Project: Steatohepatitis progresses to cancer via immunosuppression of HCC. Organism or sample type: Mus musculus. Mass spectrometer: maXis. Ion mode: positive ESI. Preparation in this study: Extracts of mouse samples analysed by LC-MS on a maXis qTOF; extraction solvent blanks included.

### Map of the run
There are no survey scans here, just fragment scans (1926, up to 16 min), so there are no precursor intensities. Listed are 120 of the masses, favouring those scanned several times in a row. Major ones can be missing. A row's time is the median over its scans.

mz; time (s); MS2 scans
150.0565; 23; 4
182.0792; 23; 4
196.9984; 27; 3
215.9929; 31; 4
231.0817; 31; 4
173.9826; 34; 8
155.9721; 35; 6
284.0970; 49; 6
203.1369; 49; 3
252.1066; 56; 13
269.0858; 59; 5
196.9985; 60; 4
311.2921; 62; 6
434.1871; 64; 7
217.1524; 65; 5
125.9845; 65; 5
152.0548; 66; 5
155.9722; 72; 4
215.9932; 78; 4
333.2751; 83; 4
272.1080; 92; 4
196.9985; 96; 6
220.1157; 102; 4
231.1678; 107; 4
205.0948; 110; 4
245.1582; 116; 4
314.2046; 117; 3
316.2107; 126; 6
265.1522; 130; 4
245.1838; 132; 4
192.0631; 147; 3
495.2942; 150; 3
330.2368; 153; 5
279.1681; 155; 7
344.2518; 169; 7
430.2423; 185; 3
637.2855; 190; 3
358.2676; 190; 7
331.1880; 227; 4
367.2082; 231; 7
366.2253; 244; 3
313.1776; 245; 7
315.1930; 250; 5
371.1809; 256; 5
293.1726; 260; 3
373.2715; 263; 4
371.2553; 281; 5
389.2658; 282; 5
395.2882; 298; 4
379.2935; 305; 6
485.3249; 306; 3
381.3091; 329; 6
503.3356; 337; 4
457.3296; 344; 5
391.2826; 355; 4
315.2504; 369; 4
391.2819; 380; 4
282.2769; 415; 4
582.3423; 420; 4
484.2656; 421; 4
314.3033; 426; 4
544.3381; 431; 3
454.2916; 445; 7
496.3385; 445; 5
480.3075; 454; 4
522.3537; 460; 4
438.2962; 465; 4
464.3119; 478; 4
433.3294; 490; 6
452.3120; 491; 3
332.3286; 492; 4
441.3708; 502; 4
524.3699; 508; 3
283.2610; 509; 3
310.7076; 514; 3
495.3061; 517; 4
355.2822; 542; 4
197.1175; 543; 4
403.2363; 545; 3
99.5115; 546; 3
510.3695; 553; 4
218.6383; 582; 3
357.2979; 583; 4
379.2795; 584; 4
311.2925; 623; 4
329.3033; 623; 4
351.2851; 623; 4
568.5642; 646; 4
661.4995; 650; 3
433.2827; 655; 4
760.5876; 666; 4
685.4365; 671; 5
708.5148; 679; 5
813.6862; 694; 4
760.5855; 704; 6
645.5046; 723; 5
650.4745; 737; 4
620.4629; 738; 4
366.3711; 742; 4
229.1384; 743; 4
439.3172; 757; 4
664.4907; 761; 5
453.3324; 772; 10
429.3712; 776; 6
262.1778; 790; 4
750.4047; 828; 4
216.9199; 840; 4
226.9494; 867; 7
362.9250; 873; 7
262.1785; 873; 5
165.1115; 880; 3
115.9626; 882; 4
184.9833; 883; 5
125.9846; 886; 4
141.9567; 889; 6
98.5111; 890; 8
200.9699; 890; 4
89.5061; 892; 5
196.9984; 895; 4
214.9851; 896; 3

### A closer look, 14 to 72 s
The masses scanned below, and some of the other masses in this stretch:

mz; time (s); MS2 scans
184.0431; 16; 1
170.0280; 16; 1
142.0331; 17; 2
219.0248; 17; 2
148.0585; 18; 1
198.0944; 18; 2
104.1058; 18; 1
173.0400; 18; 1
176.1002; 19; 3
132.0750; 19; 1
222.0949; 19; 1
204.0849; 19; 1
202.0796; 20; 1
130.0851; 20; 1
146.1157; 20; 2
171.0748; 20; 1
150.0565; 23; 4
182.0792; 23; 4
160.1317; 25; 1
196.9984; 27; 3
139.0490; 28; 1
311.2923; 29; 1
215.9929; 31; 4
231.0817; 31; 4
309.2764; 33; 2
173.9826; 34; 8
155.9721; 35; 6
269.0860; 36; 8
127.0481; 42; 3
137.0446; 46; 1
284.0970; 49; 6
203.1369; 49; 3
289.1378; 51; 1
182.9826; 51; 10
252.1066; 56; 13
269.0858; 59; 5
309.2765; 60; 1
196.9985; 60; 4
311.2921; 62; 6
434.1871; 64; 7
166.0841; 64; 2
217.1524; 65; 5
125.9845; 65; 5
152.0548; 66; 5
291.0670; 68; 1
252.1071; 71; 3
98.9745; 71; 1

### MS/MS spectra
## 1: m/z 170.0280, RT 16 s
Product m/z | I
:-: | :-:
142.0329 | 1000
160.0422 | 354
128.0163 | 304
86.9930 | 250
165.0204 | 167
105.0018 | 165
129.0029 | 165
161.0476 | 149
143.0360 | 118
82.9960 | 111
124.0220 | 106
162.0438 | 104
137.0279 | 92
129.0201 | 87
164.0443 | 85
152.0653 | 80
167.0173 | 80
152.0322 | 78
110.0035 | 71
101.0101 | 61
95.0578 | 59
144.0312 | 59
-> Losses from the precursor: CO to 142.0329, C2H2O to 128.0163, CH2O2 to 124.0220. Formula: undetermined. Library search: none.

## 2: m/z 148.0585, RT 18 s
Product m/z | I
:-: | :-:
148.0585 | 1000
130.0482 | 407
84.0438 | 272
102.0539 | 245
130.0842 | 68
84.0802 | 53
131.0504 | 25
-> Likely glutamic acid, NC(CCC(=O)O)C(=O)O (C5H9NO4, [M+H]+). (p = 0.78). Class: Carboxylic acids and derivatives.
Peak assignments:
- m/z 84.0438 C4H6NO+ (loss of CH2O2 + H2O)
- m/z 102.0539 C4H8NO2+ (loss of CH2O2)
- m/z 130.0482 C5H8NO3+ (loss of H2O)
- m/z 148.0585 C5H10NO4+ precursor
Chance of each structure for C5H9NO4 [M+H]+:
- glutamic acid, NC(CCC(=O)O)C(=O)O 0.78
- none of these 0.22

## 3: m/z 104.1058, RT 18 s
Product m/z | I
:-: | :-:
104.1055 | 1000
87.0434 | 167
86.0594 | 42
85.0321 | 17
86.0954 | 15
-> Ion formula C5H14NO+; adduct and structure open. A better scan would help confirm this.

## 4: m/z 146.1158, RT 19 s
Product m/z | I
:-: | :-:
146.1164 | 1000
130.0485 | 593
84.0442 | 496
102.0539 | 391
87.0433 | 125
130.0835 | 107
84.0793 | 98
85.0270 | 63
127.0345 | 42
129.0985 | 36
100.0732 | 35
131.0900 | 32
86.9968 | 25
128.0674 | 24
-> Losses from the precursor: C3H9N to 87.0433. By mass alone: 102.0539 C4H8NO2+, 87.0433 C4H7O2+, 84.0793 C5H10N+. Commonly read as 84.0793 (lysine or pipecolate immonium), though other structures fit. Formula: undetermined. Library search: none.

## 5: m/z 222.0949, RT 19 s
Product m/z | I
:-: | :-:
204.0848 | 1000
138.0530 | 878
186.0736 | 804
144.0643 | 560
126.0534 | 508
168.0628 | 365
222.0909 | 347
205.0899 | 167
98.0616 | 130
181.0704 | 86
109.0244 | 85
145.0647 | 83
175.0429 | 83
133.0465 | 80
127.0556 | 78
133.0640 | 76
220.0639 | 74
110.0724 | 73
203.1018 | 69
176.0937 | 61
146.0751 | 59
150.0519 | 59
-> Tentatively N-acetylglucosamine, CC(=O)NC1C(O)OC(CO)C(O)C1O or a related isomer (C8H15NO6, [M+H]+). (p = 0.61).
Peak assignments:
- m/z 98.0616 C5H8NO+ (loss of C3H8O5)
- m/z 126.0534 C6H8NO2+
- m/z 144.0643 C6H10NO3+ (loss of C2H6O3)
- m/z 181.0704 C6H13O6+ (loss of C2H3N)
- m/z 204.0848 C8H14NO5+ (loss of H2O)

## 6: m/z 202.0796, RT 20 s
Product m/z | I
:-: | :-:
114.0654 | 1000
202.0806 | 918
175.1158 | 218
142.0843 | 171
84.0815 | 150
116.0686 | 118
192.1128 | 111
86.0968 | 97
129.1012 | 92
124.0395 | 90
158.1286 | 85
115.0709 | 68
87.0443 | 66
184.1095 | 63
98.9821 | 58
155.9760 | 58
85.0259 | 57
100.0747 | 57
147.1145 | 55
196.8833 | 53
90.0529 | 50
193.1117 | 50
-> Formula: undetermined. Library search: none.

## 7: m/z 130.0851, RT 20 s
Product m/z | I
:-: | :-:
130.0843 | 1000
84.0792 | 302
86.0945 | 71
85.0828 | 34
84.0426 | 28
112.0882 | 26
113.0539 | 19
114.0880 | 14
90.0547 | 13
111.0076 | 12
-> Losses from the precursor: CO2 to 86.0945, CH2O2 to 84.0792. By mass alone: 84.0792 C5H10N+. Commonly read as 84.0792 (lysine or pipecolate immonium), though other structures fit. Tentative formulas, best first: C6H12NO2+, score 0.49. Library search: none.

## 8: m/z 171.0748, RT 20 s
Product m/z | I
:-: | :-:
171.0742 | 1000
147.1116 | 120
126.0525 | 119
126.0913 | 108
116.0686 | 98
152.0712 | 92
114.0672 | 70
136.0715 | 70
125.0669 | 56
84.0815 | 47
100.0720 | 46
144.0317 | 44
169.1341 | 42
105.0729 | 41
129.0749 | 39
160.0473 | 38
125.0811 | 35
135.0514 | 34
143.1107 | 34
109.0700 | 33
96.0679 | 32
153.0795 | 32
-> Losses from the precursor: CH3NO to 126.0525. Formula: undetermined. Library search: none.

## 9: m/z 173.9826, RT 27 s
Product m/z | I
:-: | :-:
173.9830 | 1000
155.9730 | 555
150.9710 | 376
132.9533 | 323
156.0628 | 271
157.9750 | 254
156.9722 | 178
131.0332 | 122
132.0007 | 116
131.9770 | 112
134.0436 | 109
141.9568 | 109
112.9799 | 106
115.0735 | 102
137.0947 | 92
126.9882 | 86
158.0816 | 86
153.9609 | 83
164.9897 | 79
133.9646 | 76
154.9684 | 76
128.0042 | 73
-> Reads as inorganic or metal-containing ion. A better scan would help confirm this. (p = 0.66)

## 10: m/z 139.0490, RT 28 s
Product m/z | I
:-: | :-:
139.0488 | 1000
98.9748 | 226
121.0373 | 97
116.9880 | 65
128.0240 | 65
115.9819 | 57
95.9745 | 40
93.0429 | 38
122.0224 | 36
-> Ion formula C6H7N2O2+; adduct and structure open. A better scan would help confirm this.

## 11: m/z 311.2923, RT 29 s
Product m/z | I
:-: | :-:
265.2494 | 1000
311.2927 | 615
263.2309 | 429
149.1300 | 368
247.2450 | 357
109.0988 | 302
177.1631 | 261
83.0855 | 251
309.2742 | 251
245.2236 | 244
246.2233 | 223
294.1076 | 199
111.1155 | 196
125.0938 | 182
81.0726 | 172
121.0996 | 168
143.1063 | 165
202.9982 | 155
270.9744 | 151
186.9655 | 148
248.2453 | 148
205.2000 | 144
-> Best ion formula, uncertain: C20H39O2+. Some main peaks are unassigned, so the spectrum may be mixed.

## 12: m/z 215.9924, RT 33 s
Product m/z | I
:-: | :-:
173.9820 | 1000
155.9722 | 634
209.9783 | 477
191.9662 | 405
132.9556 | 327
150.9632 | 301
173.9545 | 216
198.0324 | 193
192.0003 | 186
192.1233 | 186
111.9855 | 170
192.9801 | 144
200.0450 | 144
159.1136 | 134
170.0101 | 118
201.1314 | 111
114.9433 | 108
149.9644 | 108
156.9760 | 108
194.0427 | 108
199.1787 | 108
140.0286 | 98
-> Losses from the precursor: C2H2O to 173.9820, C2H4O2 to 155.9722. Formula: undetermined. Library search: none.

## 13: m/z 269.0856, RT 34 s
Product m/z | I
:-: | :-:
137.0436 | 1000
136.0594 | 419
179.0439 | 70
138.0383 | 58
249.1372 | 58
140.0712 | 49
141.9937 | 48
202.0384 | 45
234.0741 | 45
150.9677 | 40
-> Likely Inosine, O=c1nc[nH]c2c1ncn2C1OC(CO)C(O)C1O (C10H12N4O5, [M+H]+). A better scan would help confirm this. (p = 0.74).
Peak assignments:
- m/z 136.0594 C4H10NO4+ (loss of C6H3N3O)
- m/z 137.0436 C4H9O5+ (loss of C6H4N4)
- m/z 140.0712 C7H10NO2+ (loss of C3H3N3O3)
- m/z 179.0439 C8H7N2O3+ (loss of C2H6N2O2)
Chance of each structure for C10H12N4O5 [M+H]+:
- Inosine, O=c1nc[nH]c2c1ncn2C1OC(CO)C(O)C1O 0.74
- none of these 0.26

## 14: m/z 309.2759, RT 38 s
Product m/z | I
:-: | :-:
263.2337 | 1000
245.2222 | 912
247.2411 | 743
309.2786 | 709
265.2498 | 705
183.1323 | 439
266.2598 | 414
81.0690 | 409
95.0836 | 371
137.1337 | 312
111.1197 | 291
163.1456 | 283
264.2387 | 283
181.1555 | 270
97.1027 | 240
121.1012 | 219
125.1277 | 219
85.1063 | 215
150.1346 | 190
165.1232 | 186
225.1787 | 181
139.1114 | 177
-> Ion formula C20H37O2+; adduct and structure open. A better scan would help confirm this. Some main peaks are unassigned, so the spectrum may be mixed.

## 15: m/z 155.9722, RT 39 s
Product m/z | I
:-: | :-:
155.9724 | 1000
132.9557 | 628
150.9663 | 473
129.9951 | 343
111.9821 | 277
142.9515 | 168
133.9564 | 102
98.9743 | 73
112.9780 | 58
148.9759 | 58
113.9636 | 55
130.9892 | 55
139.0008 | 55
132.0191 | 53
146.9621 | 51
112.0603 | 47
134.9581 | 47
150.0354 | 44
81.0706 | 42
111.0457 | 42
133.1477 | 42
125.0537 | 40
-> Reads as inorganic or metal-containing ion. (p = 0.80)

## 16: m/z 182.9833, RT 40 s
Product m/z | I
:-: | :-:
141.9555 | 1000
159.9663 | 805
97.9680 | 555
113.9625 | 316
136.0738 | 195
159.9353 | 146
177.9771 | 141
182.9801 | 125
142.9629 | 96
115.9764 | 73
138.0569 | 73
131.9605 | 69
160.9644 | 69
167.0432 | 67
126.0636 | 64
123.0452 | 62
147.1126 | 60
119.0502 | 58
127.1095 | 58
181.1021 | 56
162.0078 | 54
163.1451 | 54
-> Reads as inorganic or metal-containing ion. A better scan would help confirm this. (p = 0.76)

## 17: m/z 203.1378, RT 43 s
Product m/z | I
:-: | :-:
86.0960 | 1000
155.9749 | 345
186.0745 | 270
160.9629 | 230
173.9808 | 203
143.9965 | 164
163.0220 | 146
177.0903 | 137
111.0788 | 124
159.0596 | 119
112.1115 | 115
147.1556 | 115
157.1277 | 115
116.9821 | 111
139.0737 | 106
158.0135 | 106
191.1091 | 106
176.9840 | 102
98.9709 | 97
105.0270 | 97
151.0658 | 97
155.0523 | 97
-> Ion formula C9H19N2O3+; adduct and structure open. A better scan would help confirm this. Some main peaks are unassigned, so the spectrum may be mixed.

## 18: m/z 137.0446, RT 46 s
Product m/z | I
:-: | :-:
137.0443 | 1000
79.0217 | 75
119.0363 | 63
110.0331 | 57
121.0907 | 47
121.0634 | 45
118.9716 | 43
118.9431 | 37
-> Best ion formula, uncertain: C5H5N4O+.

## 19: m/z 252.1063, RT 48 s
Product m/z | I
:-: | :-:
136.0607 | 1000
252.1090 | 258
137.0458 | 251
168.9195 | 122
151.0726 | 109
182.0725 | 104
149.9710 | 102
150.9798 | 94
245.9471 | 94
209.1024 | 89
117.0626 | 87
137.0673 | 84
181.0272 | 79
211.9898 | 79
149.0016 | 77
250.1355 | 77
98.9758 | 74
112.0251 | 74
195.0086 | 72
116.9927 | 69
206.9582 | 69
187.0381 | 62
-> Ion C10H14N5O3+, likely [M+H]+ of C10H13N5O3; structure open. A better scan would help confirm this. (p = 0.84).
Peak assignments:
- m/z 136.0607 C5H6N5+ (loss of C5H8O3)
- m/z 137.0458 C5H5N4O+ (loss of C5H9NO2)
- m/z 209.1024 C9H13N4O2+ (loss of HNCO)
- m/z 252.1090 C10H14N5O3+ precursor
Chance of each structure for C10H13N5O3 [M+H]+:
- cordycepin, Nc1ncnc2c1ncn2C1OC(CO)CC1O 0.09
- Deoxyadenosine, Nc1ncnc2c1ncn2C1CC(O)C(CO)O1 0.04
- none of these 0.87

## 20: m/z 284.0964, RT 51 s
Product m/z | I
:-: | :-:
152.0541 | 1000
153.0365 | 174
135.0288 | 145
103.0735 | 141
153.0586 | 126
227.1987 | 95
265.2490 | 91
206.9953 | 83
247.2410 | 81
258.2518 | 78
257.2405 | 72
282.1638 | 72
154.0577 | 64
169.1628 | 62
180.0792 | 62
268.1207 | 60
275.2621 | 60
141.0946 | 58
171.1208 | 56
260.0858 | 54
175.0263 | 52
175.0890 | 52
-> Ion C10H14N5O5+, likely [M+H]+ of C10H13N5O5; structure open. A better scan would help confirm this. (p = 0.76).
Peak assignments:
- m/z 152.0541 C4H10NO5+ (loss of C6H4N4)

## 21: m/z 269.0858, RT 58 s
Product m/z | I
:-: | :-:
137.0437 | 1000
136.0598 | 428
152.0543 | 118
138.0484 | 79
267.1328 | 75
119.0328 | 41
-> Likely Inosine, O=c1nc[nH]c2c1ncn2C1OC(CO)C(O)C1O (C10H12N4O5, [M+H]+). (p = 0.87). Class: Purine nucleosides.
Peak assignments:
- m/z 119.0328 C4H7O4+ (loss of C6H6N4O)
- m/z 136.0598 C4H10NO4+ (loss of C6H3N3O)
- m/z 137.0437 C4H9O5+ (loss of C6H4N4)
- m/z 152.0543 C4H10NO5+ (loss of C6H3N3)
Chance of each structure for C10H12N4O5 [M+H]+:
- Inosine, O=c1nc[nH]c2c1ncn2C1OC(CO)C(O)C1O 0.87
- none of these 0.13

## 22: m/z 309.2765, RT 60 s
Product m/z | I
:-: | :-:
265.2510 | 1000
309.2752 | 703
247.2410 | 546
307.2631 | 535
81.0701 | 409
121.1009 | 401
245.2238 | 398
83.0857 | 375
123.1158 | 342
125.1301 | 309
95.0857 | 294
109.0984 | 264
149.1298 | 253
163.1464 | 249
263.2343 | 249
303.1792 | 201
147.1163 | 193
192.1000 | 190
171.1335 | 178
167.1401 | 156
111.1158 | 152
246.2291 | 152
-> A weak lead: FA 18:2 ethyl ester, C20H36O2, [M+H]+. (p = 0.61).
Peak assignments:
- m/z 81.0701 C6H9+
- m/z 83.0857 C6H11+
- m/z 95.0857 C7H11+
- m/z 111.1158 C8H15+ (loss of C12H22O2)
- m/z 121.1009 C9H13+ (loss of C11H24O2)
- m/z 123.1158 C9H15+ (loss of C11H22O2)
- m/z 147.1163 C11H15+
- m/z 163.1464 C12H19+ (loss of C8H18O2)
- m/z 245.2238 C18H29+
- m/z 247.2410 C18H31+ (loss of C2H6O2)
- m/z 263.2343 C18H31O+ (loss of C2H6O)
- m/z 265.2510 C18H33O+ (loss of C2H4O)
- m/z 309.2752 C20H37O2+ precursor

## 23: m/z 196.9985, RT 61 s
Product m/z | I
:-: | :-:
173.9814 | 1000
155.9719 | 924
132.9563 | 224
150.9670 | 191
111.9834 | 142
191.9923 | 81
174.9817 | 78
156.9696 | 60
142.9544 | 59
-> Reads as inorganic or metal-containing ion. (p = 0.80)

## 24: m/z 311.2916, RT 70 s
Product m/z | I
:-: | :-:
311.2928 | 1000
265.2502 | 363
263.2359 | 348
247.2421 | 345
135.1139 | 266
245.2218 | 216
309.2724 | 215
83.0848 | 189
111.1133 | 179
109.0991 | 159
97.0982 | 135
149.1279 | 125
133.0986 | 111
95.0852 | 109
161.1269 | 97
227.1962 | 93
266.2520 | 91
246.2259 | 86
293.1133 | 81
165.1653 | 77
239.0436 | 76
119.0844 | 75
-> Ion formula C20H39O2+; adduct and structure open. A better scan would help confirm this.

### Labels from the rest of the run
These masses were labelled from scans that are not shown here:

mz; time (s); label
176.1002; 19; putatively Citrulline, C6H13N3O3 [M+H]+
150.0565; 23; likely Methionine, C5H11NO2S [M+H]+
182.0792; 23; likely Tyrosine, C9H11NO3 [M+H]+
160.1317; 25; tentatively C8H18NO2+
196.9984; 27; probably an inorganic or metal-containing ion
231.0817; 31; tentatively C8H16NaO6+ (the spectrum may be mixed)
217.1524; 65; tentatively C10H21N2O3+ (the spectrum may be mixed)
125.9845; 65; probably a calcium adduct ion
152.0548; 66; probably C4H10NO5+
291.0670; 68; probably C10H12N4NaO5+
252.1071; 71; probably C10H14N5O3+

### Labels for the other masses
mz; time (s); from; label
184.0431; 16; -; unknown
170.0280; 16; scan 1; unknown
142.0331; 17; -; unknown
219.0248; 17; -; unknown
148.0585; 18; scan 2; likely glutamic acid, C5H9NO4 [M+H]+
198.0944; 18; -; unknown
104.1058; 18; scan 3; probably C5H14NO+
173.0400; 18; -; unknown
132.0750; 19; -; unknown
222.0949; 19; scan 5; tentatively N-acetylglucosamine or an isomer, C8H15NO6 [M+H]+
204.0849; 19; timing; probably [M+H-H2O]+ of the molecule that gives 222.0949 (tentatively N-acetylglucosamine or an isomer)
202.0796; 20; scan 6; unknown
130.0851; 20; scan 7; unknown
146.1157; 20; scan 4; unknown
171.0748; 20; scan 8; unknown
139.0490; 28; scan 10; probably C6H7N2O2+
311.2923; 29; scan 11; tentatively C20H39O2+ (the spectrum may be mixed)
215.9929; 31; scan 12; unknown
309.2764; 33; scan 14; probably C20H37O2+ (the spectrum may be mixed)
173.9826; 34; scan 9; probably an inorganic or metal-containing ion
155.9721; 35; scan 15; probably an inorganic or metal-containing ion
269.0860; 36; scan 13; likely Inosine, C10H12N4O5 [M+H]+
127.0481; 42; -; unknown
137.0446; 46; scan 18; tentatively C5H5N4O+
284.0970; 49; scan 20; probably C10H13N5O5 [M+H]+
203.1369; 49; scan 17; probably C9H19N2O3+ (the spectrum may be mixed)
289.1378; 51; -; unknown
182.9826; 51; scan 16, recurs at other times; probably an inorganic or metal-containing ion (perhaps background, or a peak's tail)
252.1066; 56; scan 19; probably C10H13N5O3 [M+H]+
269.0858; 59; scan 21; likely Inosine, C10H12N4O5 [M+H]+
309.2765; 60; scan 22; tentatively FA 18:2 ethyl ester, C20H36O2 [M+H]+
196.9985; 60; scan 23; probably an inorganic or metal-containing ion
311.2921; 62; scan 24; probably C20H39O2+
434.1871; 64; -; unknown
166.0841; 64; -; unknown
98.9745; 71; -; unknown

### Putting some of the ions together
- At 19 s, 2 masses probably come from one molecule, tentatively N-acetylglucosamine or an isomer (C8H15NO6): 222.0949 [M+H]+ and 204.0849 [M+H-H2O]+.